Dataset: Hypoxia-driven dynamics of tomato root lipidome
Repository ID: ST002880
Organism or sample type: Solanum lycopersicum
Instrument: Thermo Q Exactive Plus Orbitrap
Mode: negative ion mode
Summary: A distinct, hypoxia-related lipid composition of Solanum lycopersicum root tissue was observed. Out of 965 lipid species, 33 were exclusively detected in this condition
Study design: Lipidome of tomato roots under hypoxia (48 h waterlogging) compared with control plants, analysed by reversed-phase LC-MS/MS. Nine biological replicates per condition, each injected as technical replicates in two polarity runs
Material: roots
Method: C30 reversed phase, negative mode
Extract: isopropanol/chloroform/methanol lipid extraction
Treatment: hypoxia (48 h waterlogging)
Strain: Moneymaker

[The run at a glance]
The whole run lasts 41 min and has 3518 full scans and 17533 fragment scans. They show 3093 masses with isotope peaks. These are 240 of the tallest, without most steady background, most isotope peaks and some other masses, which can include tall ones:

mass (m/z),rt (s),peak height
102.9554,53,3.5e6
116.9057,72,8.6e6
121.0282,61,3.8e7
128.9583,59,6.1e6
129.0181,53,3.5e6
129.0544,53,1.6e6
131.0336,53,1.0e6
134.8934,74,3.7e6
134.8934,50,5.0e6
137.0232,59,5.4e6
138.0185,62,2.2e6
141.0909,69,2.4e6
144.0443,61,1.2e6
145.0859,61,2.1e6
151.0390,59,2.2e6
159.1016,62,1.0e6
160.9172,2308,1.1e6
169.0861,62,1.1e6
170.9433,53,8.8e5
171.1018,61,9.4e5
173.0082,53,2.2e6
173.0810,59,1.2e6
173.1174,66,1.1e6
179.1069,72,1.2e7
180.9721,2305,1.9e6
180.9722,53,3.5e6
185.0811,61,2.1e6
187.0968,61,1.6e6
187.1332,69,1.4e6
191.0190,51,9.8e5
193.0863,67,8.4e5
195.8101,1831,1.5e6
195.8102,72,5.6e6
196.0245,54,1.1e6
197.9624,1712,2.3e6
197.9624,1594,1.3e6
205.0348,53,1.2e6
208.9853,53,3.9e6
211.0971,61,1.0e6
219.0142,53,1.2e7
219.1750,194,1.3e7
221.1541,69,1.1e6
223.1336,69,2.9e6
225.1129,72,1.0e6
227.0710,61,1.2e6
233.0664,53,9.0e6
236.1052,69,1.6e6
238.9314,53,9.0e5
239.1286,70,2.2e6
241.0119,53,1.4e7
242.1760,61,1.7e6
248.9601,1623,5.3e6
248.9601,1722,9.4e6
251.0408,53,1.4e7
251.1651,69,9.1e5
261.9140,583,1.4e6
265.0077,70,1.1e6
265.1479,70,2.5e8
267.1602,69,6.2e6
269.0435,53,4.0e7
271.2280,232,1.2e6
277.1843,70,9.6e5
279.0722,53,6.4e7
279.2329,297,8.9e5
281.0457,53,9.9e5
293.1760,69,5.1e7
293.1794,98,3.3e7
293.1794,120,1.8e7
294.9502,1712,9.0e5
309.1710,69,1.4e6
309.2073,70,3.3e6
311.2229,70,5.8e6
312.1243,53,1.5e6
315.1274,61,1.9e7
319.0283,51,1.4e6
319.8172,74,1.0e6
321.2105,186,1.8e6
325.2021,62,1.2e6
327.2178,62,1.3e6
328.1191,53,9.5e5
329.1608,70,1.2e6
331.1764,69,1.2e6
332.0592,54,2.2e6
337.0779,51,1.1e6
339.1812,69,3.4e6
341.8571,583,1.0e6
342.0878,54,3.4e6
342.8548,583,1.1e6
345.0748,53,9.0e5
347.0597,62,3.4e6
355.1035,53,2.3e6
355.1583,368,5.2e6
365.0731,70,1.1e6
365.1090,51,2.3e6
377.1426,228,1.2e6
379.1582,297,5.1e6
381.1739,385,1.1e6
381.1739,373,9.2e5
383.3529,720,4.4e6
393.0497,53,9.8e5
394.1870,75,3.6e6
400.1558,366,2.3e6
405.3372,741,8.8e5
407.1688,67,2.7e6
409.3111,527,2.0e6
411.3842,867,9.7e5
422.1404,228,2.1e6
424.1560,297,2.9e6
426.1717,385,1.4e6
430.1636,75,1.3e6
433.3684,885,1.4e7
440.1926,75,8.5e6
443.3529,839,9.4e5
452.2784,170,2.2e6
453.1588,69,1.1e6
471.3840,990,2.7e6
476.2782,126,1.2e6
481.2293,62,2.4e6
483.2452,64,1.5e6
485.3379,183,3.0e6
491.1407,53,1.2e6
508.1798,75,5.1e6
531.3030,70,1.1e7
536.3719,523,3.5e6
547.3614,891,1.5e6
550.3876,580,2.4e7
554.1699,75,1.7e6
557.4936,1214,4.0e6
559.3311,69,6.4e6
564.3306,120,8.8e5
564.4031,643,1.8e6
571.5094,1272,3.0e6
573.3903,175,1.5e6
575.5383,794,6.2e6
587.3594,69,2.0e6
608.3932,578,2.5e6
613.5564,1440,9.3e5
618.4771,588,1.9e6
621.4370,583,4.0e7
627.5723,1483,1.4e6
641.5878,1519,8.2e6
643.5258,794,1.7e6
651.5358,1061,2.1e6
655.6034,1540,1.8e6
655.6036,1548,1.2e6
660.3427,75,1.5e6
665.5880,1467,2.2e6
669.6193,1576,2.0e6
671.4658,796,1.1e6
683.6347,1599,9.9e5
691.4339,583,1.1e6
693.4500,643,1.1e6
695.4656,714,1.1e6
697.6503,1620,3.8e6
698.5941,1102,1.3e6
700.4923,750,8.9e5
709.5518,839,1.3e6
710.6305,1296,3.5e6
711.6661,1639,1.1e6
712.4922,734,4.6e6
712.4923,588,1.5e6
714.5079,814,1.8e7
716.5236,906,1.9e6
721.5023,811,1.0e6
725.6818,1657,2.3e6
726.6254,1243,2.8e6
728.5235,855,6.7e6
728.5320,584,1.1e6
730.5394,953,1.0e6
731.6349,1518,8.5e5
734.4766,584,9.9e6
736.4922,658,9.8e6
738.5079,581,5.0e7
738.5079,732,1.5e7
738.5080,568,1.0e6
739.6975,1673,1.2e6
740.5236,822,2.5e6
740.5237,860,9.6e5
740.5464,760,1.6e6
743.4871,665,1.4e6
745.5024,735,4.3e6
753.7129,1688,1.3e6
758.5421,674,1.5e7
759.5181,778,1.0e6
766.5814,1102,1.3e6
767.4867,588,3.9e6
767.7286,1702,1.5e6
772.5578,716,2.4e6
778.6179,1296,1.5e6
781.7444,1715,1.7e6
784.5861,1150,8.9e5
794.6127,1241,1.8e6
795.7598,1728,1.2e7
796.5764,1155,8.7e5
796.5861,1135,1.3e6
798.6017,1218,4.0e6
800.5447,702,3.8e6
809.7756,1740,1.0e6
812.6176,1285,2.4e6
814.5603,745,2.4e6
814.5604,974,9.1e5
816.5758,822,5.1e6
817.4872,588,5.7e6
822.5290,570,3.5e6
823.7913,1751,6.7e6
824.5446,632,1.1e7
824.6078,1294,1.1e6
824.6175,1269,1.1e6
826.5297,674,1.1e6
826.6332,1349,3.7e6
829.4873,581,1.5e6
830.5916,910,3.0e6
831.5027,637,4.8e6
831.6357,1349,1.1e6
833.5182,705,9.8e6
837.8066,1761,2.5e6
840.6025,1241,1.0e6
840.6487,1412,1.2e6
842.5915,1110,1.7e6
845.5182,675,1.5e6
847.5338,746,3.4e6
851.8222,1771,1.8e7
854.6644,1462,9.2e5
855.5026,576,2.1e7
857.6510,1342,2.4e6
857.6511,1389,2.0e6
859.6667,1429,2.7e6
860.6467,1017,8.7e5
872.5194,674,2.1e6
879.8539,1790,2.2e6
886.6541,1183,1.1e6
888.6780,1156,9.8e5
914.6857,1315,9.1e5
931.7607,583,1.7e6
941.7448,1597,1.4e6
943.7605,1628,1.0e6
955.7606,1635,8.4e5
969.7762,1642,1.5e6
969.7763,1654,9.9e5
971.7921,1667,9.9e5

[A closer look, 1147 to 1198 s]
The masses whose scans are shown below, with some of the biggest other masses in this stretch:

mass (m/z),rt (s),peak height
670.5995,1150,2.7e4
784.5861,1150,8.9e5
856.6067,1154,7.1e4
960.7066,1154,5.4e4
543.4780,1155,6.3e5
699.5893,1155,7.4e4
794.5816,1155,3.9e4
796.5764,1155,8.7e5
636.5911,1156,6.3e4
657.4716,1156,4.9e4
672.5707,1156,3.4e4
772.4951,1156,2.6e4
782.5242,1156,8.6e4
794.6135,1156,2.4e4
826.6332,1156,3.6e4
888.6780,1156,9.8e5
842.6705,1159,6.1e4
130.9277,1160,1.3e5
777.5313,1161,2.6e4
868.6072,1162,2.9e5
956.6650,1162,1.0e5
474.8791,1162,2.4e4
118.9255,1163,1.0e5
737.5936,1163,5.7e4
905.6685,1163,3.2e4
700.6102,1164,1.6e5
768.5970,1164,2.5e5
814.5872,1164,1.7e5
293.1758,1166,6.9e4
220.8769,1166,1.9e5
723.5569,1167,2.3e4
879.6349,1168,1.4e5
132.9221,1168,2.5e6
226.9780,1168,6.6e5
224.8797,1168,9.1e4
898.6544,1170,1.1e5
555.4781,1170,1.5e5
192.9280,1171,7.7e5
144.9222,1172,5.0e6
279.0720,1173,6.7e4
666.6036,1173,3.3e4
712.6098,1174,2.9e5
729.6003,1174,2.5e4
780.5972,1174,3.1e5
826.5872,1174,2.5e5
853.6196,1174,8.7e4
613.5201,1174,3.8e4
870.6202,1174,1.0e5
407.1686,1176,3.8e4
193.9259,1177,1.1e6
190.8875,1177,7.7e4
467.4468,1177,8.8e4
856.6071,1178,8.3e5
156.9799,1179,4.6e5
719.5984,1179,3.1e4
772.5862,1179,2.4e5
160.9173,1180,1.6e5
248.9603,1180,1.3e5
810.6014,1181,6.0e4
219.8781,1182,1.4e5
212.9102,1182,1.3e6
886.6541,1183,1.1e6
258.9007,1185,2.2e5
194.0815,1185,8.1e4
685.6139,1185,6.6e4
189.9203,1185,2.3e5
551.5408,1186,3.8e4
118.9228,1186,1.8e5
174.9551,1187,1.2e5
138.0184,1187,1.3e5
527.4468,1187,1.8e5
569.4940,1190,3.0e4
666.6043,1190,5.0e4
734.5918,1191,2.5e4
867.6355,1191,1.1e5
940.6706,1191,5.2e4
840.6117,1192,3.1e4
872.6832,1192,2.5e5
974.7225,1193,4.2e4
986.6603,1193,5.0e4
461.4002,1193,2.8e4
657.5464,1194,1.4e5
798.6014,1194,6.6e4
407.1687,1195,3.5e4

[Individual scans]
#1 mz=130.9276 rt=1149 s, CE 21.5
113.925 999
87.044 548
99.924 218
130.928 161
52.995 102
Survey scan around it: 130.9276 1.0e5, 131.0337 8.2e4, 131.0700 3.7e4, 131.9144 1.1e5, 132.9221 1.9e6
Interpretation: Likely inorganic or metal-containing ion. The spectrum may be mixed.

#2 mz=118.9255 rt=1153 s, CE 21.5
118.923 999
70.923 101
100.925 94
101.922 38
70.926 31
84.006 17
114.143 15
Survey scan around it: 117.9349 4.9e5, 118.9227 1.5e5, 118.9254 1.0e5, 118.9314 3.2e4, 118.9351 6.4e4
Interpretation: Likely inorganic or metal-containing ion. The spectrum may be mixed.

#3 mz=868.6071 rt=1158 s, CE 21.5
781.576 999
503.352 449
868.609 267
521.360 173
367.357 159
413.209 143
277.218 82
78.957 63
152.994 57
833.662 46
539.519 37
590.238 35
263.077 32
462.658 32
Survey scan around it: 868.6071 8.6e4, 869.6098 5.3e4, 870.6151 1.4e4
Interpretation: C48H87NO10P-; most likely C48H88NO10P as [M-H]-. No structure assigned. Class: Glycerophospholipids.
Peak assignments: 868.609: precursor; 781.576: C45H82O8P- (C3H5NO2 lost); 521.360: C27H54O7P-; 503.352: C30H50NO3P-•; 413.209: C21H34O6P-; 367.357: C24H47O2-

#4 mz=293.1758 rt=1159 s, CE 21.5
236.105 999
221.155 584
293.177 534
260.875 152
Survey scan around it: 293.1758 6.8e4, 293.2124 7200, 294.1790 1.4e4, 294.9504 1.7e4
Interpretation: C17H25O4-; most likely C17H26O4 as [M-H]-. No structure assigned.
Peak assignments: 293.177: precursor; 236.105: C13H16O4-•; 221.155: C14H21O2- (C3H4O2 lost)
Ranked candidates for C17H26O4 [M-H]-: CC(C)(C)C1=CC(O)(CCC(=O)O)C=C(C(C)(C)C)C1=O 0.37; CCOC(=O)C1=CC(O)(C(C)(C)C)C(=O)C(C(C)(C)C)=C1 0.04; (3,5-ditert-butyl-4-hydroxyphenyl) 3-hydroxypropanoate, CC(C)(C)c1cc(OC(=O)CCO)cc(C(C)(C)C)c1O 0.04; none of these 0.55

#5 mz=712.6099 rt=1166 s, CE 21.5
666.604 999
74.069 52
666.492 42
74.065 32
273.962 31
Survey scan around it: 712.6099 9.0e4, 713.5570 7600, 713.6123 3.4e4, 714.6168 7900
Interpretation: The ion is C42H82NO7-. Class: Sphingolipids.
Peak assignments: 666.604: C41H80NO5- (CH2O2 lost)

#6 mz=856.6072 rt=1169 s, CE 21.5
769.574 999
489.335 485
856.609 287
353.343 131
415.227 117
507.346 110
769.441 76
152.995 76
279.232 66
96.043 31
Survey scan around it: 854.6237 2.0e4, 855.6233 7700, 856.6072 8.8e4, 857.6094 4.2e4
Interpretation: C47H87NO10P-; most likely C47H88NO10P as [M-H]-. No structure assigned. Class: Glycerophospholipids.
Peak assignments: 856.609: precursor; 769.574: C44H82O8P- (C3H5NO2 lost); 507.346: C26H52O7P-; 489.335: C26H50O6P-; 415.227: C28H31O3-; 353.343: C23H45O2-; 279.232: C18H31O2-; 152.995: C3H6O5P-

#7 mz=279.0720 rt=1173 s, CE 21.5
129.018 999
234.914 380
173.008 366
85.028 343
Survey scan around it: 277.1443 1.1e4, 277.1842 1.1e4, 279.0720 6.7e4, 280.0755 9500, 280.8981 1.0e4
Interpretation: Tentative composition C10H15O9-.

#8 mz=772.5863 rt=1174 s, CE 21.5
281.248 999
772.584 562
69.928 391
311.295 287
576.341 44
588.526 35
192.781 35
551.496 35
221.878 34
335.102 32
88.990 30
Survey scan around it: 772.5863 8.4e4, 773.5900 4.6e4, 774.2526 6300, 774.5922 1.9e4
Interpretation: C43H83NO8P-; most likely C43H84NO8P as [M-H]-. No structure assigned. Class: Glycerophospholipids.
Peak assignments: 772.584: precursor; 311.295: C20H39O2-; 281.248: C18H33O2-

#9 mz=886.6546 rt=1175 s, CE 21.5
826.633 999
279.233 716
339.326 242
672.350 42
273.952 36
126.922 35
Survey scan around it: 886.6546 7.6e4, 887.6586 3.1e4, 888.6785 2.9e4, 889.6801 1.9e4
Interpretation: PC 18:2_22:0, C48H92NO8P, [M+HCOO]-; phosphatidylcholine by its class-specific fragments. Chain lengths come from the fragments; sn-positions and double-bond positions are open.
Peak assignments: 826.633: C47H89NO8P- (C2H4O2 lost); 339.326: C22H43O2-; 279.233: C18H31O2-

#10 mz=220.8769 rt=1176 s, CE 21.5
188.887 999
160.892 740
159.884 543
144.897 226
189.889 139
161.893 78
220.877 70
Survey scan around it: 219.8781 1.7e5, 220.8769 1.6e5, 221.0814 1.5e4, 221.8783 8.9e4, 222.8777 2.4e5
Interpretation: Likely inorganic or metal-containing ion.

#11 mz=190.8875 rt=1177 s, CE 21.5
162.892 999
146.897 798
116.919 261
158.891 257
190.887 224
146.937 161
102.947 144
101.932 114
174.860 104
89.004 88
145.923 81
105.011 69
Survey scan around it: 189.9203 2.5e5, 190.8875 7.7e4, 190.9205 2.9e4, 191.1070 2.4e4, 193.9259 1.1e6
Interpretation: Likely inorganic or metal-containing ion. The spectrum may be mixed.

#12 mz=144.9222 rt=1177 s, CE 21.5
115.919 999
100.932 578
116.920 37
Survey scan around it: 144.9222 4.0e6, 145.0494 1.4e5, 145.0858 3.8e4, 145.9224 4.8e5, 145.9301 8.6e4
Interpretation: Likely inorganic or metal-containing ion.

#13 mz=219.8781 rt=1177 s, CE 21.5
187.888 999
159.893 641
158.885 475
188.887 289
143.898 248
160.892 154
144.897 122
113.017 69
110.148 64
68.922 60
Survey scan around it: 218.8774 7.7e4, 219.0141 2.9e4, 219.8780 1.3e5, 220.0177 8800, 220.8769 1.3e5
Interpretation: Likely inorganic or metal-containing ion.

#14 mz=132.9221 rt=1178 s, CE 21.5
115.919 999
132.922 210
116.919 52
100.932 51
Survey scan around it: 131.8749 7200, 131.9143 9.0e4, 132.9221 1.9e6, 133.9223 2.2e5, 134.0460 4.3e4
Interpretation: Likely inorganic or metal-containing ion. This scan alone may not settle the call.

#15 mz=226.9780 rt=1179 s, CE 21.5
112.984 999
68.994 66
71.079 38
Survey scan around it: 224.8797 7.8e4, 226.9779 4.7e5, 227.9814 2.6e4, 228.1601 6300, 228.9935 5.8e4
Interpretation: Likely inorganic or metal-containing ion. This scan alone may not settle the call.

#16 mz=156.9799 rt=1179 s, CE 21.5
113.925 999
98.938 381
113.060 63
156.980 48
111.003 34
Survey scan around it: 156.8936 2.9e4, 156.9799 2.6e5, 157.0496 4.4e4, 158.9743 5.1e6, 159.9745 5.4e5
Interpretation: Likely inorganic or metal-containing ion.

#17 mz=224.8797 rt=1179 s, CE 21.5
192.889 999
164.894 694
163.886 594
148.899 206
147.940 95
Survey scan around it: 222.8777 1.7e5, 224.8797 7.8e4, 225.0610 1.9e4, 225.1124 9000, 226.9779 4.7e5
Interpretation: Likely inorganic or metal-containing ion.

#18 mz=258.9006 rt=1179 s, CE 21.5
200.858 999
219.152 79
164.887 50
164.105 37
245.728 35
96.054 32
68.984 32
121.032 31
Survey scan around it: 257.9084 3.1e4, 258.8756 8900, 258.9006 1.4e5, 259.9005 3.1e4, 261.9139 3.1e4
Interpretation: Likely inorganic or metal-containing ion. This scan alone may not settle the call.

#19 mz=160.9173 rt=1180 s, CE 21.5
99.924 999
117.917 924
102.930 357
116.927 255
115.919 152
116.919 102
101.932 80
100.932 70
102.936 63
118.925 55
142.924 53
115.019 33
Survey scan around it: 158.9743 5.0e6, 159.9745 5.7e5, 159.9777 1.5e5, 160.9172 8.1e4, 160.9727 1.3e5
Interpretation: Likely inorganic or metal-containing ion. The spectrum may be mixed.

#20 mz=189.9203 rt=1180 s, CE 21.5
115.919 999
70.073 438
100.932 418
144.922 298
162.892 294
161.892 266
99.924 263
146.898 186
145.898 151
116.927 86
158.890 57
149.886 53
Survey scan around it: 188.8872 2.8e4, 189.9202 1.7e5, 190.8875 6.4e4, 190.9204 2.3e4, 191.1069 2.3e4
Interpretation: Likely inorganic or metal-containing ion.

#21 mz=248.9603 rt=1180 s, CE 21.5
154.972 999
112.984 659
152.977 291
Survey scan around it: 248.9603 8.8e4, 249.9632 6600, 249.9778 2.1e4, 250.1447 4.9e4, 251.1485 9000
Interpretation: Likely inorganic or metal-containing ion.

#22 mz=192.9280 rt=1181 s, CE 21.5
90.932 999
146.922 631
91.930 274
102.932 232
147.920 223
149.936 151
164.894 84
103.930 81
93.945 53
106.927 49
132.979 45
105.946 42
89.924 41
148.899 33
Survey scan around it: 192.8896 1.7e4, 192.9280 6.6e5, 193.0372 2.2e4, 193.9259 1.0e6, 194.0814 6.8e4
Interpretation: Likely inorganic or metal-containing ion.

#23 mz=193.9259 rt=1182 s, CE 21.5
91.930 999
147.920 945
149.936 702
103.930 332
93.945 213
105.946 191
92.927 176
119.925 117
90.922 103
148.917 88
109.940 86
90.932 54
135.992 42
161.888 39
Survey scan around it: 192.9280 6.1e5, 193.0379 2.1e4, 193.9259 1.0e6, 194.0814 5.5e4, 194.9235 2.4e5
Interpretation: Likely inorganic or metal-containing ion.

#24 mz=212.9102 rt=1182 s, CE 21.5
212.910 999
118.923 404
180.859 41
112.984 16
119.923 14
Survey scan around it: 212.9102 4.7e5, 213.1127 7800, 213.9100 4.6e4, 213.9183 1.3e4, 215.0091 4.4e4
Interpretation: Likely inorganic or metal-containing ion.

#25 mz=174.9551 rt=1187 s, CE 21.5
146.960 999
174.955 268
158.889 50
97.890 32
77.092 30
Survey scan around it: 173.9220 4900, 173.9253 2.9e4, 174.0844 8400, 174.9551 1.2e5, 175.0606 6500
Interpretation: Likely inorganic or metal-containing ion.

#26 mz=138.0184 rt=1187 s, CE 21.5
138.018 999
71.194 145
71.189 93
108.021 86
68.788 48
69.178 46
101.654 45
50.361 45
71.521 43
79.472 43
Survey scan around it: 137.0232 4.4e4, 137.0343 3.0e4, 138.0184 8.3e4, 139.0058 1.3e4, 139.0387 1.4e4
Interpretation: Likely inorganic or metal-containing ion. This scan alone may not settle the call.

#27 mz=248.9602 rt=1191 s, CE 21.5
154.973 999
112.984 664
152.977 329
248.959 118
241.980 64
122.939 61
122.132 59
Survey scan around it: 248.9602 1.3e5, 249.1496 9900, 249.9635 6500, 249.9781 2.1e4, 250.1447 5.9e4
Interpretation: Likely inorganic or metal-containing ion.

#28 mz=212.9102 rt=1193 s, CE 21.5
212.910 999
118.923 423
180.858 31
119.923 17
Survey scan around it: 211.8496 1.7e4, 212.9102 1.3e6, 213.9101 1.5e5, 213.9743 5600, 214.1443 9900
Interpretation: Likely inorganic or metal-containing ion.

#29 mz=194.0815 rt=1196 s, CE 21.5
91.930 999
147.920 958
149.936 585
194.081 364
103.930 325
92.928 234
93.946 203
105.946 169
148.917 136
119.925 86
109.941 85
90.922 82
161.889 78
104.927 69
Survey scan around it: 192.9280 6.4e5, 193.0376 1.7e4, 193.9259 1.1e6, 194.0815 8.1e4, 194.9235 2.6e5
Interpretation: Likely inorganic or metal-containing ion. The spectrum may be mixed.

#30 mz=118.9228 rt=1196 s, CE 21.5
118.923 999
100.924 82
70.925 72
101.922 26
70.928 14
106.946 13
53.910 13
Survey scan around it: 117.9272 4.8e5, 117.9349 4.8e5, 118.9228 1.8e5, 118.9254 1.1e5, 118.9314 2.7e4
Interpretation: Likely inorganic or metal-containing ion. The spectrum may be mixed.

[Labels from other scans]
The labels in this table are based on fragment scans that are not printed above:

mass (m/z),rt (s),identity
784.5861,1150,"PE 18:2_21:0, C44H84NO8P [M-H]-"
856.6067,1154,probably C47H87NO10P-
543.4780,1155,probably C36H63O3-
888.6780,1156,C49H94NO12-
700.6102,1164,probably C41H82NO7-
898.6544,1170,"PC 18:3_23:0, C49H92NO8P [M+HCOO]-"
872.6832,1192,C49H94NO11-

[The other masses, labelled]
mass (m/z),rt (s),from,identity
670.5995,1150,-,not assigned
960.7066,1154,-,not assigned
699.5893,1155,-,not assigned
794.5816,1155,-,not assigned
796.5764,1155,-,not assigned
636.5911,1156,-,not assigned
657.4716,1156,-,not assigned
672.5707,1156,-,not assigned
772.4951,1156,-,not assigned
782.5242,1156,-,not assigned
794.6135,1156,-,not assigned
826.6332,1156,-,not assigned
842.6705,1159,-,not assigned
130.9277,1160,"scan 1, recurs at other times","probably an inorganic or metal-containing ion (perhaps background, or a peak's tail)"
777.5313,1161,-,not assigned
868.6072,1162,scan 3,probably C48H88NO10P [M-H]-
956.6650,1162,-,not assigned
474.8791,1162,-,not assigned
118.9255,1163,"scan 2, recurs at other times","probably an inorganic or metal-containing ion (perhaps background, or a peak's tail)"
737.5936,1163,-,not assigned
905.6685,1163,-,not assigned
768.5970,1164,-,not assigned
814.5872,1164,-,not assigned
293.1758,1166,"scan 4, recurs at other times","probably C17H26O4 [M-H]- (perhaps background, or a peak's tail)"
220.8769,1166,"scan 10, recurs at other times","probably an inorganic or metal-containing ion (perhaps background, or a peak's tail)"
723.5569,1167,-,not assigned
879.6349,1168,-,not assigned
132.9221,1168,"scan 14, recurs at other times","probably an inorganic or metal-containing ion (perhaps background, or a peak's tail)"
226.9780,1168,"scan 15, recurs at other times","probably an inorganic or metal-containing ion (perhaps background, or a peak's tail)"
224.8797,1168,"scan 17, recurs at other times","probably an inorganic or metal-containing ion (perhaps background, or a peak's tail)"
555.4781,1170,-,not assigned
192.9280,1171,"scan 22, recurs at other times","probably an inorganic or metal-containing ion (perhaps background, or a peak's tail)"
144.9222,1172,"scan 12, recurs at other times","probably an inorganic or metal-containing ion (perhaps background, or a peak's tail)"
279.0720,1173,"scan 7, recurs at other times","tentatively C10H15O9- (perhaps background, or a peak's tail)"
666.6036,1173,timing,probably [M-H]- of the molecule that gives 712.6098 (C41H81NO5)
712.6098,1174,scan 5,"C42H82NO7-, which with 666.6036, 729.6003 and 780.5972 fits [M+HCOO]- of C41H81NO5"
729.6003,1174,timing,probably [M+NO3]- of the molecule that gives 712.6098 (C41H81NO5)
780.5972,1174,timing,probably [M+HCOO+HCOONa]- of the molecule that gives 712.6098 (C41H81NO5)
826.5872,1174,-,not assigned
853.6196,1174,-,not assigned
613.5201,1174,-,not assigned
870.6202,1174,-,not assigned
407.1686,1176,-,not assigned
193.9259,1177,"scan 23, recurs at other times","probably an inorganic or metal-containing ion (perhaps background, or a peak's tail)"
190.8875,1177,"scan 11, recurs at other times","probably an inorganic or metal-containing ion (perhaps background, or a peak's tail)"
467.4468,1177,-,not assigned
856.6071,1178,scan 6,probably C47H88NO10P [M-H]-
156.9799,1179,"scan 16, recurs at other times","probably an inorganic or metal-containing ion (perhaps background, or a peak's tail)"
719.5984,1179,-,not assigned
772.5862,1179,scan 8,probably C43H84NO8P [M-H]-
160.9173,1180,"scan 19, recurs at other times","probably an inorganic or metal-containing ion (perhaps background, or a peak's tail)"
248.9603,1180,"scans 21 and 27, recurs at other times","probably an inorganic or metal-containing ion (perhaps background, or a peak's tail)"
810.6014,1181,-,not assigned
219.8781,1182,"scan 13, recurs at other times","probably an inorganic or metal-containing ion (perhaps background, or a peak's tail)"
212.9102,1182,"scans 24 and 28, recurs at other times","probably an inorganic or metal-containing ion (perhaps background, or a peak's tail)"
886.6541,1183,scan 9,"PC 18:2_22:0, C48H92NO8P [M+HCOO]-"
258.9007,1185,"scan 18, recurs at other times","probably an inorganic or metal-containing ion (perhaps background, or a peak's tail)"
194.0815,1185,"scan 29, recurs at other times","probably an inorganic or metal-containing ion (perhaps background, or a peak's tail)"
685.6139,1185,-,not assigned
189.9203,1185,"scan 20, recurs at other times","probably an inorganic or metal-containing ion (perhaps background, or a peak's tail)"
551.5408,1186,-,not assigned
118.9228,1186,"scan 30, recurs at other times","probably an inorganic or metal-containing ion (perhaps background, or a peak's tail)"
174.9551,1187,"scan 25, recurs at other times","probably an inorganic or metal-containing ion (perhaps background, or a peak's tail)"
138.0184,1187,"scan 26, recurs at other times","probably an inorganic or metal-containing ion (perhaps background, or a peak's tail)"
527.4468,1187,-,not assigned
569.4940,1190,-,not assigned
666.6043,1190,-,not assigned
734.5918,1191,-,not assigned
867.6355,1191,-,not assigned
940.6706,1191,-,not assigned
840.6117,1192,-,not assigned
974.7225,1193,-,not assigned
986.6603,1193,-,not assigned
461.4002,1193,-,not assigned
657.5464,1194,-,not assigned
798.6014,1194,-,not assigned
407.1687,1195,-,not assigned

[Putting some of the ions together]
- At 1174 s, 4 masses probably come from one molecule, C41H81NO5: 712.6098 [M+HCOO]-, 666.6036 [M-H]-, 729.6003 [M+NO3]- and 780.5972 [M+HCOO+HCOONa]-.